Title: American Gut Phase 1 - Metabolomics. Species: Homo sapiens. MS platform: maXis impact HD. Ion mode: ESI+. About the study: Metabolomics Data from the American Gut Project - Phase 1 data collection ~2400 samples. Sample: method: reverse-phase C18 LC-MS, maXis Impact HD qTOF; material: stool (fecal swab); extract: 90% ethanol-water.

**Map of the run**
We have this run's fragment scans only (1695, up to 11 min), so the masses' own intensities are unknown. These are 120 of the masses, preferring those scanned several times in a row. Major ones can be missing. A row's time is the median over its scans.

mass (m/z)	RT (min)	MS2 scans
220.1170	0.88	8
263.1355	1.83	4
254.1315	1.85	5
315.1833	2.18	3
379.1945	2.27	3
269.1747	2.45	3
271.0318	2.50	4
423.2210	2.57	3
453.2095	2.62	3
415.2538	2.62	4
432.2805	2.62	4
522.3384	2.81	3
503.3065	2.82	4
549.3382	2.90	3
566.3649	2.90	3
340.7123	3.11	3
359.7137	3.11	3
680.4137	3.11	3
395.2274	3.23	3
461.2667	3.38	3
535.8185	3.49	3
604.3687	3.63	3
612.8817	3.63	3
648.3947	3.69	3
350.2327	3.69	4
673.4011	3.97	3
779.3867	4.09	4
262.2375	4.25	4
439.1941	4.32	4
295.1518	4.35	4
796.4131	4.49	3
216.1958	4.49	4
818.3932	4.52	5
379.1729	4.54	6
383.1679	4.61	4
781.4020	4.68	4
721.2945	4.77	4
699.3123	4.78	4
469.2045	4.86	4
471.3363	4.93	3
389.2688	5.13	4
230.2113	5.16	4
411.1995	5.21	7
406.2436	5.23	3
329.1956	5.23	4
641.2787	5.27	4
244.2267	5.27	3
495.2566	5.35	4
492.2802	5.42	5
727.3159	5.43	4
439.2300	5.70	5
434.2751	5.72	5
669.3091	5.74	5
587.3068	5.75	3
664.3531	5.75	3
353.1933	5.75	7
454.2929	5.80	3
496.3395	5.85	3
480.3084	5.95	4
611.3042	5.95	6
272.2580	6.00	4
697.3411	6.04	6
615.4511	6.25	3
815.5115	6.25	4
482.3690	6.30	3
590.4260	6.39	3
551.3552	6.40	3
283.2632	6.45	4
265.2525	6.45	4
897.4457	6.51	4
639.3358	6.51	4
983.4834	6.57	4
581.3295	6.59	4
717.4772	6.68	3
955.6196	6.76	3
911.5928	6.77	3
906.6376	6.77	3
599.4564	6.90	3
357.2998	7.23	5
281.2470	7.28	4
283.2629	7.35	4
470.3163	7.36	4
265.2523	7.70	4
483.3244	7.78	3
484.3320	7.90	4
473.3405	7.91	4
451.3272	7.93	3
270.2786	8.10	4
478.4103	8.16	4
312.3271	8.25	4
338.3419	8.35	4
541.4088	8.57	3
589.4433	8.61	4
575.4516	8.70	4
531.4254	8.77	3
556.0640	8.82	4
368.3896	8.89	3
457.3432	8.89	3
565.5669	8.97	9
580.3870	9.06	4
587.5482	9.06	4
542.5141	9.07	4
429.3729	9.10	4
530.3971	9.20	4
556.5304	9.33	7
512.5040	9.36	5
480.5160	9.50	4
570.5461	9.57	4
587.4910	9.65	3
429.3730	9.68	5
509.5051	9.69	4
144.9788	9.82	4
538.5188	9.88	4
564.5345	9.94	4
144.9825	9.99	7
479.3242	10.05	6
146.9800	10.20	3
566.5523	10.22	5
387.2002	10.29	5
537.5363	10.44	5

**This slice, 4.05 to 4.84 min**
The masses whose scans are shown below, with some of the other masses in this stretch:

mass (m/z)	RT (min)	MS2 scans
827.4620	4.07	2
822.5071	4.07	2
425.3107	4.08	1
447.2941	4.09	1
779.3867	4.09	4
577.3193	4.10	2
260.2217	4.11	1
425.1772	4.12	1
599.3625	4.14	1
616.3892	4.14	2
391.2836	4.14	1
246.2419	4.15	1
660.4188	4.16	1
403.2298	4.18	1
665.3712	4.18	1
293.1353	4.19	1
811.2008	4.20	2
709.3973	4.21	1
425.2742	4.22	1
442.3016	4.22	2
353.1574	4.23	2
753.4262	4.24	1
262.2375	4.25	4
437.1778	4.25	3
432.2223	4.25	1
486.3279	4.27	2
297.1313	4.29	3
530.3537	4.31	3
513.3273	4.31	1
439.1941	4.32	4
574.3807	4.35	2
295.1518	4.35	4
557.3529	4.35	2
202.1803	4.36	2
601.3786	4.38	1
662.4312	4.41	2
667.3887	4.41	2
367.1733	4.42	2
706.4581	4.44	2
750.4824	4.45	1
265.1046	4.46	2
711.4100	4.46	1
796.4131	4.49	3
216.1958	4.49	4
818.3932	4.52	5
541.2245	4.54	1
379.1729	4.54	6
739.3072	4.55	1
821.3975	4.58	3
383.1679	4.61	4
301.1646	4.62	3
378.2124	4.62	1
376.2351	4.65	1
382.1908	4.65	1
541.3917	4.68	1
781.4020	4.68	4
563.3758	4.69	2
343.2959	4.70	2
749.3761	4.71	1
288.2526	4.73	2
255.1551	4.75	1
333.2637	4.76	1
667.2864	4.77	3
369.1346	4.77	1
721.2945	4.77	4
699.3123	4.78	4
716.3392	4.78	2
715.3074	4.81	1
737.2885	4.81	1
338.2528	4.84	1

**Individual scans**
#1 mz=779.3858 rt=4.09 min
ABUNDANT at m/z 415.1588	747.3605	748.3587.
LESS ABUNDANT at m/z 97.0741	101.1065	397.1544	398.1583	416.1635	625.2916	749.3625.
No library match. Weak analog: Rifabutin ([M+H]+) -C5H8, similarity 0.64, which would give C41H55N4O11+. No confident formula. Mass differences fit CH4O to 747.3605. Low-mass fragments fit 101.1065 C5H13N2+.

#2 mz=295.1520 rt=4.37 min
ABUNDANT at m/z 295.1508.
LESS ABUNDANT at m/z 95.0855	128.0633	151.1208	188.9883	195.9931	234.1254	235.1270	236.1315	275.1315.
The ion is C14H24NaO5+. A better scan would help confirm this.

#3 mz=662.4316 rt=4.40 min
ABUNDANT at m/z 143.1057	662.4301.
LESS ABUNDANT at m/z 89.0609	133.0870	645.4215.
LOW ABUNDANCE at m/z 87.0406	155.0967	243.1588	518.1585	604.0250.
Best ion formula, uncertain: C30H64NO14+.
Peak assignments:
  143.1057 = C8H15O2+
  243.1588 = C13H23O4+
  662.4301 = C30H64NO14+ precursor

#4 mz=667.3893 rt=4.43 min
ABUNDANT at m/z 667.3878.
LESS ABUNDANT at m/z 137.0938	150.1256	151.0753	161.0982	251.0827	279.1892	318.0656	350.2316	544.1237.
Best ion formula, uncertain: C30H60NaO14+. This ion alone may not settle the call.

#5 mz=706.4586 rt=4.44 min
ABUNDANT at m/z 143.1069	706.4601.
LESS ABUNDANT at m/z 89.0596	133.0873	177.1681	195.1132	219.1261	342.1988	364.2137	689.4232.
Best ion formula, uncertain: C32H68NO15+. A better scan would help confirm this.
Peak assignments:
  89.0596 = C4H9O2+
  143.1069 = C8H15O2+
  219.1261 = C13H17NO2+•
  342.1988 = C25H26O+•
  706.4601 = C32H68NO15+ precursor

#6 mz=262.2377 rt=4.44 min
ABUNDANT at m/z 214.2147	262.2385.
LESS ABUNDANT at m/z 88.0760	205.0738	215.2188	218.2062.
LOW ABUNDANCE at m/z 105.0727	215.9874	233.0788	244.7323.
Best ion formula, uncertain: C14H32NO3+. A better scan would help confirm this.

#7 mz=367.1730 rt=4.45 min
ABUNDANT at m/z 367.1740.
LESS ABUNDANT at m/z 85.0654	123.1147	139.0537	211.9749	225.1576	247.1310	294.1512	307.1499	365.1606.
Best ion formula, uncertain: C17H28NaO7+.

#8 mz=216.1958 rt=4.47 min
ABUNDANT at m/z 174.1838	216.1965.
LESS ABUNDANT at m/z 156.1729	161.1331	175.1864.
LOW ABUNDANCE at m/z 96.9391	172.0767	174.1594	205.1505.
C12H26NO2+; most likely C12H25NO2 as [M+H]+. No structure assigned. A better scan would help confirm this.
Candidates for C12H25NO2 [M+H]+, with the chance of each:
  CC(=O)NCCCCCCCCCCO (in silico), p=9%
  CCCCCCCCN(CCO)C(C)=O (in silico), p=5%
  something else, p=86%
Peak assignments:
  174.1838 = C10H24NO+
  216.1965 = C12H26NO2+ precursor

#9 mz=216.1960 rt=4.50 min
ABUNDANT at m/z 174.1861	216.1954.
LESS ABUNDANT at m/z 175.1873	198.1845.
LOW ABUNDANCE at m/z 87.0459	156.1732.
The ion is C12H26NO2+. A better scan would help confirm this.

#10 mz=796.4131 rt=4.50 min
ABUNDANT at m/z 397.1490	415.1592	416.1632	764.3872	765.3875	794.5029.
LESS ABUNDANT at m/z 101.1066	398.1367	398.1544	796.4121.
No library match. No confident formula. Mass differences fit CH4O to 764.3872. Low-mass fragments fit 101.1066 C5H13N2+.

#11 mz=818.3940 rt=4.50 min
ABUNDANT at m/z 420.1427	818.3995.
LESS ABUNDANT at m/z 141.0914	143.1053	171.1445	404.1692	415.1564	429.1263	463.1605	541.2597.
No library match. No confident formula. Low-mass fragments fit 141.0914 C8H13O2+.

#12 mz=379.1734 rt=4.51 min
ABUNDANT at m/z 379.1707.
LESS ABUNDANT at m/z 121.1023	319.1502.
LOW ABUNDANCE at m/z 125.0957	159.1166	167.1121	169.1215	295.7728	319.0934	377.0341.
Best ion formula, uncertain: C18H28NaO7+. A better scan would help confirm this.

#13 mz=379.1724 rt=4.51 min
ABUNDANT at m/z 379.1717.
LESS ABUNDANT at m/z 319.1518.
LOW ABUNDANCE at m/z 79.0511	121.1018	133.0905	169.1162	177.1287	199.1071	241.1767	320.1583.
Best ion formula, uncertain: C18H28NaO7+.

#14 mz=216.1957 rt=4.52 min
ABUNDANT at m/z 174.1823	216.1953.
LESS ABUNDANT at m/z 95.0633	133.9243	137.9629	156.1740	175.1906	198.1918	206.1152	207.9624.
Best ion formula, uncertain: C12H26NO2+. Much of the strong signal is not assigned to this ion.

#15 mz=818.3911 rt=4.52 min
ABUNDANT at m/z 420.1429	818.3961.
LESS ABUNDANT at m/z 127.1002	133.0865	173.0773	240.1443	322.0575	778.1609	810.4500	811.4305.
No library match. No confident formula. Low-mass fragments fit 133.0865 C6H13O3+.

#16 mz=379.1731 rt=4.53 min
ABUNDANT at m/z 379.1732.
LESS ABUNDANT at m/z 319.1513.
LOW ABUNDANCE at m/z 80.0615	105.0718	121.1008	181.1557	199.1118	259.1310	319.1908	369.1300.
Best ion formula, uncertain: C18H28NaO7+.
Peak assignments:
  121.1008 = C9H13+
  181.1557 = C10H22NaO+
  199.1118 = C14H15O+
  319.1513 = C16H24NaO5+
  379.1732 = C18H28NaO7+ precursor

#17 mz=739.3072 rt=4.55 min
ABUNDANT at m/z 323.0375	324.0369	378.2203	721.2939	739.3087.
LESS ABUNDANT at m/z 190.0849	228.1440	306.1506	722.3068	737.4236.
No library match. Candidate ion formulas, none certain: C36H48N2NaO13+ 0.08. Mass differences fit H2O to 721.2939.

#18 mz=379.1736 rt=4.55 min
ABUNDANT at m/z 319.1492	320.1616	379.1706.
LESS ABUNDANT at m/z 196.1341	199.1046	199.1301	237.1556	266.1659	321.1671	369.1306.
The ion is C18H28NaO7+. A better scan would help confirm this.

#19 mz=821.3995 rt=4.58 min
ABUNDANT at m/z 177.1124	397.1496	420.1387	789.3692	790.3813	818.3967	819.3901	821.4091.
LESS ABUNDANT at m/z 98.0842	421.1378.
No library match. No confident formula. Mass differences fit CH4O to 789.3692.

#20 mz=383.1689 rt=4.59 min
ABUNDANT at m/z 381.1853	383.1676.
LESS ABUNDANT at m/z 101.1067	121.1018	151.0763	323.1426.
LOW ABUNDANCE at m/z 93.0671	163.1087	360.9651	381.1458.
Best ion formula, uncertain: C17H28NaO8+. A better scan would help confirm this.

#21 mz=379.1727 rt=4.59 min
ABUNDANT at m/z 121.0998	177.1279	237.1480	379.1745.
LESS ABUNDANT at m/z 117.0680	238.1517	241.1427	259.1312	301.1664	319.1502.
Best ion formula, uncertain: C18H28NaO7+.

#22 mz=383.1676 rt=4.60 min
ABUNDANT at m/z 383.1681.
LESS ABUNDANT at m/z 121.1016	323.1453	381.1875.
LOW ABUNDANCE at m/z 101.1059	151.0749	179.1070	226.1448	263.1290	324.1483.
Best ion formula, uncertain: C17H28NaO8+.
Peak assignments:
  121.1016 = C9H13+
  151.0749 = C9H11O2+
  179.1070 = C11H15O2+
  323.1453 = C15H24NaO6+
  383.1681 = C17H28NaO8+ precursor

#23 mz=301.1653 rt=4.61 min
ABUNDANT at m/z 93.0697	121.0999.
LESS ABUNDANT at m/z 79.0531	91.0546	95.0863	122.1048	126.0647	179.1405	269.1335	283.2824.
Best ion formula, uncertain: C15H25O6+.

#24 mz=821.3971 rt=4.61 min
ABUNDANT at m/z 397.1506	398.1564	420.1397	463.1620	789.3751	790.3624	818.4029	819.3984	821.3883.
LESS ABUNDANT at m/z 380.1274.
Best ion formula, uncertain: C43H57N4O12+.

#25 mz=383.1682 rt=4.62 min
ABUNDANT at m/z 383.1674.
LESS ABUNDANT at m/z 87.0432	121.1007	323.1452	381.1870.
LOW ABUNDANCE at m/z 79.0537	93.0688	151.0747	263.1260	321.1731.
Best ion formula, uncertain: C17H28NaO8+.
Peak assignments:
  79.0537 = C6H7+
  87.0432 = C4H7O2+
  93.0688 = C7H9+
  121.1007 = C9H13+
  151.0747 = C9H11O2+
  323.1452 = C15H24NaO6+
  383.1674 = C17H28NaO8+ precursor

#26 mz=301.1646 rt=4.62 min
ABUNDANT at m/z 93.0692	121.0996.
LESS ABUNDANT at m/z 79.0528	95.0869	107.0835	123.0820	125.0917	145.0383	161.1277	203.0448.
The ion is C15H25O6+. A better scan would help confirm this. Much of the strong signal is not assigned to this ion.

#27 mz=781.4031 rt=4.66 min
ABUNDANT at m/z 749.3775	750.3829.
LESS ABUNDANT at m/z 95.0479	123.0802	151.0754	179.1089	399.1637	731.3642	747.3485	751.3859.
Tentatively 25-O-Desacetyl rifabutin, COC1C=COC2(C)Oc3c(C)c(O)c4c(O)c(c(C=NN5CCN(C)CC5)c(O)c4c3C2=O)NC(=O)C(C)=CC=CC(C)C(O)C(C)C(O)C(C)C(O)C1C (C41H56N4O11, [M+H]+).
Candidates for C41H56N4O11 [M+H]+, with the chance of each:
  25-O-Desacetyl rifabutin, COC1C=COC2(C)Oc3c(C)c(O)c4c(O)c(c(C=NN5CCN(C)CC5)c(O)c4c3C2=O)NC(=O)C(C)=CC=CC(C)C(O)C(C)C(O)C(C)C(O)C1C, p=64%
  something else, p=36%
Peak assignments:
  95.0479 = C4H5N3+•
  123.0802 = C8H11O+
  151.0754 = C9H11O2+
  731.3642 = C40H51N4O9+
  749.3775 = C40H53N4O10+
  750.3829 = C40H54N4O10+•

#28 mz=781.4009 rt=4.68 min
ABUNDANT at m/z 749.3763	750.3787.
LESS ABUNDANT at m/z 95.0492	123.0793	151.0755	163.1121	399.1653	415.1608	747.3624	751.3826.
Tentatively 25-O-Desacetyl rifabutin, COC1C=COC2(C)Oc3c(C)c(O)c4c(O)c(c(C=NN5CCN(C)CC5)c(O)c4c3C2=O)NC(=O)C(C)=CC=CC(C)C(O)C(C)C(O)C(C)C(O)C1C (C41H56N4O11, [M+H]+).
Candidates for C41H56N4O11 [M+H]+, with the chance of each:
  25-O-Desacetyl rifabutin, COC1C=COC2(C)Oc3c(C)c(O)c4c(O)c(c(C=NN5CCN(C)CC5)c(O)c4c3C2=O)NC(=O)C(C)=CC=CC(C)C(O)C(C)C(O)C(C)C(O)C1C, p=65%
  something else, p=35%
Peak assignments:
  95.0492 = C6H7O+
  151.0755 = C9H11O2+
  163.1121 = C11H15O+
  747.3624 = C40H51N4O10+
  749.3763 = C40H53N4O10+

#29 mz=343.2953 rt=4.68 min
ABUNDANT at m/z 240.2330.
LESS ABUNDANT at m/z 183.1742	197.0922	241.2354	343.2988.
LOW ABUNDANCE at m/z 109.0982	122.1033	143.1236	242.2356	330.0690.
The ion is C19H39N2O3+. A better scan would help confirm this.
Peak assignments:
  183.1742 = C12H23O+
  240.2330 = C15H30NO+
  343.2988 = C19H39N2O3+ precursor

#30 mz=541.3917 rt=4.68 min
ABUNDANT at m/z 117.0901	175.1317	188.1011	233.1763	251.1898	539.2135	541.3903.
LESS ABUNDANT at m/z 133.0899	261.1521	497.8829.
[M+H]+ of C27H56O10, probably PPG (9), CC(O)COC(C)COC(C)COC(C)COC(C)COC(C)COC(C)COC(C)COC(C)CO.

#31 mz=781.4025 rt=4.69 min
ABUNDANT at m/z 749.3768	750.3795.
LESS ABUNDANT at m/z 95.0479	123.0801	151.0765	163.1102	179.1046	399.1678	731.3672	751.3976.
Tentatively 25-O-Desacetyl rifabutin, COC1C=COC2(C)Oc3c(C)c(O)c4c(O)c(c(C=NN5CCN(C)CC5)c(O)c4c3C2=O)NC(=O)C(C)=CC=CC(C)C(O)C(C)C(O)C(C)C(O)C1C (C41H56N4O11, [M+H]+).
Candidates for C41H56N4O11 [M+H]+, with the chance of each:
  25-O-Desacetyl rifabutin, COC1C=COC2(C)Oc3c(C)c(O)c4c(O)c(c(C=NN5CCN(C)CC5)c(O)c4c3C2=O)NC(=O)C(C)=CC=CC(C)C(O)C(C)C(O)C(C)C(O)C1C, p=65%
  something else, p=35%
Peak assignments:
  123.0801 = C8H11O+
  731.3672 = C40H51N4O9+
  749.3768 = C40H53N4O10+
  750.3795 = C40H54N4O10+•

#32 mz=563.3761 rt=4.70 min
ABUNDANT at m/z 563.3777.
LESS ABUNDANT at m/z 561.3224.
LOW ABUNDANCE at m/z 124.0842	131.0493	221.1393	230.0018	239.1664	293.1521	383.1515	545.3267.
Appears at about the same time as scan 30, and together they fit one molecule, C27H56O10, as [M+H]+ there and [M+Na]+ here. So this ion is probably C27H56NaO10+.

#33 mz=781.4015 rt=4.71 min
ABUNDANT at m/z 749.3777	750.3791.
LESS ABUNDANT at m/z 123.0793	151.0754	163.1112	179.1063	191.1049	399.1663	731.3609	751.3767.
Tentatively 25-O-Desacetyl rifabutin, COC1C=COC2(C)Oc3c(C)c(O)c4c(O)c(c(C=NN5CCN(C)CC5)c(O)c4c3C2=O)NC(=O)C(C)=CC=CC(C)C(O)C(C)C(O)C(C)C(O)C1C (C41H56N4O11, [M+H]+).
Candidates for C41H56N4O11 [M+H]+, with the chance of each:
  25-O-Desacetyl rifabutin, COC1C=COC2(C)Oc3c(C)c(O)c4c(O)c(c(C=NN5CCN(C)CC5)c(O)c4c3C2=O)NC(=O)C(C)=CC=CC(C)C(O)C(C)C(O)C(C)C(O)C1C, p=67%
  something else, p=33%
Peak assignments:
  123.0793 = C8H11O+
  151.0754 = C9H11O2+
  163.1112 = C11H15O+
  179.1063 = C11H15O2+
  731.3609 = C40H51N4O9+
  749.3777 = C40H53N4O10+

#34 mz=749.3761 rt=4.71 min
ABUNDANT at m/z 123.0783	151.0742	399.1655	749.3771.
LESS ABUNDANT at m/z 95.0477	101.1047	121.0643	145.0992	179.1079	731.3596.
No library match. No confident formula.

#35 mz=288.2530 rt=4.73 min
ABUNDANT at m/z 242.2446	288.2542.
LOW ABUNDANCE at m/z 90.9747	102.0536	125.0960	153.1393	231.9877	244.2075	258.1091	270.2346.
Best ion formula, uncertain: C16H34NO3+.

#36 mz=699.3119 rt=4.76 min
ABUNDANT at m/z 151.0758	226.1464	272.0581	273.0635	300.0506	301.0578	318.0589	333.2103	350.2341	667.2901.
Best ion formula, uncertain: C36H47N2O12+.
Peak assignments:
  151.0758 = C9H11O2+
  226.1464 = C15H18N2+•
  273.0635 = C14H11NO5+•
  300.0506 = C15H10NO6+
  301.0578 = C15H11NO6+•
  318.0589 = C15H12NO7+
  350.2341 = C23H30N2O+•

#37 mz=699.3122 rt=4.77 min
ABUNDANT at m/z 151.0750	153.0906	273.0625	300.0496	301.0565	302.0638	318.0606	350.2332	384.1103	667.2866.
Best ion formula, uncertain: C36H47N2O12+.
Peak assignments:
  151.0750 = C9H11O2+
  153.0906 = C9H13O2+
  273.0625 = C14H11NO5+•
  300.0496 = C15H10NO6+
  301.0565 = C12H13O9+
  302.0638 = C15H12NO6+
  318.0606 = C15H12NO7+
  350.2332 = C20H32NO4+
  384.1103 = C23H16N2O4+•
  667.2866 = C35H43N2O11+

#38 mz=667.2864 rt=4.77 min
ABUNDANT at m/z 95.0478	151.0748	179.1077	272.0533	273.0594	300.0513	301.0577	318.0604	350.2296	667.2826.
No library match. No confident formula.

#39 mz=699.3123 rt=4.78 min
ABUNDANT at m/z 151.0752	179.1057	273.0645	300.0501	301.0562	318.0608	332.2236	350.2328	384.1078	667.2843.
Best ion formula, uncertain: C36H47N2O12+.
Peak assignments:
  151.0752 = C9H11O2+
  179.1057 = C11H15O2+
  273.0645 = C17H9N2O2+
  300.0501 = C15H10NO6+
  301.0562 = C12H13O9+
  318.0608 = C15H12NO7+
  332.2236 = C23H28N2+•
  350.2328 = C20H32NO4+
  384.1078 = C20H18NO7+
  667.2843 = C35H43N2O11+

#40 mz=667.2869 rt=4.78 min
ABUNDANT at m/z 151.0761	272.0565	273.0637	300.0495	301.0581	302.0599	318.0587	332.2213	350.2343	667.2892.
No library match. No confident formula.

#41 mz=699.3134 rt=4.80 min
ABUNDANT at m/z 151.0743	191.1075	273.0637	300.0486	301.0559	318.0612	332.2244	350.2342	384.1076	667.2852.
Best ion formula, uncertain: C36H47N2O12+.
Peak assignments:
  151.0743 = C9H11O2+
  191.1075 = C12H15O2+
  273.0637 = C17H9N2O2+
  300.0486 = C15H10NO6+
  301.0559 = C12H13O9+
  318.0612 = C15H12NO7+
  332.2244 = C23H28N2+•
  350.2342 = C23H30N2O+•
  384.1076 = C20H18NO7+
  667.2852 = C35H43N2O11+

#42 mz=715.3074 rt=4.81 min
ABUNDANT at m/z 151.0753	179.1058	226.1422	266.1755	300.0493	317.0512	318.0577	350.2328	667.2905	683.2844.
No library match. No confident formula.

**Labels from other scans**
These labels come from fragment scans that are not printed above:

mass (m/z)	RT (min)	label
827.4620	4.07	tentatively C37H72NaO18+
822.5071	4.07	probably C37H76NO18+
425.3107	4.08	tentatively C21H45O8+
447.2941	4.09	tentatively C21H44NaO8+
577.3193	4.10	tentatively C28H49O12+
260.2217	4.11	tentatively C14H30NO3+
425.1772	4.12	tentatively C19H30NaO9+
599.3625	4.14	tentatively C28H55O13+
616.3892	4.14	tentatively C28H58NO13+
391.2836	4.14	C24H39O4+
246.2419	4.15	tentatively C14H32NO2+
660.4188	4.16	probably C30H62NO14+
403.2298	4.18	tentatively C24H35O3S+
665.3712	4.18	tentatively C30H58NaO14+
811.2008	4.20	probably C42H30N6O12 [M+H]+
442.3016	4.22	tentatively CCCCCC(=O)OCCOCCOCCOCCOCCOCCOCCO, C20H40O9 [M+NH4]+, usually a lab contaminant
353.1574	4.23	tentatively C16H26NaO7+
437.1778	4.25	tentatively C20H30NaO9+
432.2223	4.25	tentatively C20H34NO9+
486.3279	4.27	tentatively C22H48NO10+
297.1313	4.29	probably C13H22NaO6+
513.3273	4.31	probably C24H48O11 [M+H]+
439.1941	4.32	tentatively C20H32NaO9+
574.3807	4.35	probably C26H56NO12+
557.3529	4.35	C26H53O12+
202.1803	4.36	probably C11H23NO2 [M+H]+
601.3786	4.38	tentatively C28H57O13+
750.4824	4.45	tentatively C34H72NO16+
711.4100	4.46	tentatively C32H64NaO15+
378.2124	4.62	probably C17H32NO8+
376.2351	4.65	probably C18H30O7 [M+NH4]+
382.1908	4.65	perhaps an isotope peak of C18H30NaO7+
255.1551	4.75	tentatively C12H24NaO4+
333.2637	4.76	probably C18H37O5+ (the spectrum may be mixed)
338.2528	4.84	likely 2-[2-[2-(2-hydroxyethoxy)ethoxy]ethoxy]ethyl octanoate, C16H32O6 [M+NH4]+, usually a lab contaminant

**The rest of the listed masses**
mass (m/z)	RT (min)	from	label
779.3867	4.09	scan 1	no label
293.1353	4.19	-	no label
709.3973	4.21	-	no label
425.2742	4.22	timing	probably [M+H]+ of the molecule that gives 442.3016 (tentatively CCCCCC(=O)OCCOCCOCCOCCOCCOCCOCCO), usually a lab contaminant
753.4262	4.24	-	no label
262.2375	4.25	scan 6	tentatively C14H32NO3+
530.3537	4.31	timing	probably [M+NH4]+ of the molecule that gives 513.3273 (C24H48O11)
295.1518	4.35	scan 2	probably C14H24NaO5+
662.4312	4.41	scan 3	tentatively C30H64NO14+
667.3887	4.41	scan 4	tentatively C30H60NaO14+
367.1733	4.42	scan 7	tentatively C17H28NaO7+
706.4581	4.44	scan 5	tentatively C32H68NO15+
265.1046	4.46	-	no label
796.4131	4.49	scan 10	no label
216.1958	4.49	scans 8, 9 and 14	probably C12H25NO2 [M+H]+
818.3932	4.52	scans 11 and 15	no label
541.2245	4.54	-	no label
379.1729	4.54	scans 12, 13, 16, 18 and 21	tentatively C18H28NaO7+
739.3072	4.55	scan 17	no label
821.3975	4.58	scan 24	tentatively C43H57N4O12+
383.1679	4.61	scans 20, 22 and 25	tentatively C17H28NaO8+
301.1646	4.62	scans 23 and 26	tentatively C15H25O6+
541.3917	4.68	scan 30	likely PPG (9), C27H56O10 [M+H]+, usually a lab contaminant
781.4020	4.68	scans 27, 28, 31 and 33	tentatively 25-O-Desacetyl rifabutin, C41H56N4O11 [M+H]+
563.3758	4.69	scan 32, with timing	probably [M+Na]+ of the molecule that gives 541.3917 (likely PPG (9)), usually a lab contaminant
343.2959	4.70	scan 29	probably C19H39N2O3+
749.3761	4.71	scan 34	no label
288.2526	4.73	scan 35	tentatively C16H34NO3+
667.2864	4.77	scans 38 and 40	no label
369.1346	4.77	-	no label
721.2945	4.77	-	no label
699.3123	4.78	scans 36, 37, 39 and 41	tentatively C36H47N2O12+
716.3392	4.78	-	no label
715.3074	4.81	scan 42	no label
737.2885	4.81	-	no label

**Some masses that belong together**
- At 4.22 min, 2 masses probably come from one molecule, tentatively CCCCCC(=O)OCCOCCOCCOCCOCCOCCOCCO (C20H40O9), usually a lab contaminant: 442.3016 [M+NH4]+ and 425.2742 [M+H]+.
- At 4.31 min, 2 masses probably come from one molecule, C24H48O11: 513.3273 [M+H]+ and 530.3537 [M+NH4]+.
- At 4.68 min, 2 masses probably come from one molecule, likely PPG (9) (C27H56O10), usually a lab contaminant: 541.3917 [M+H]+ and 563.3758 [M+Na]+.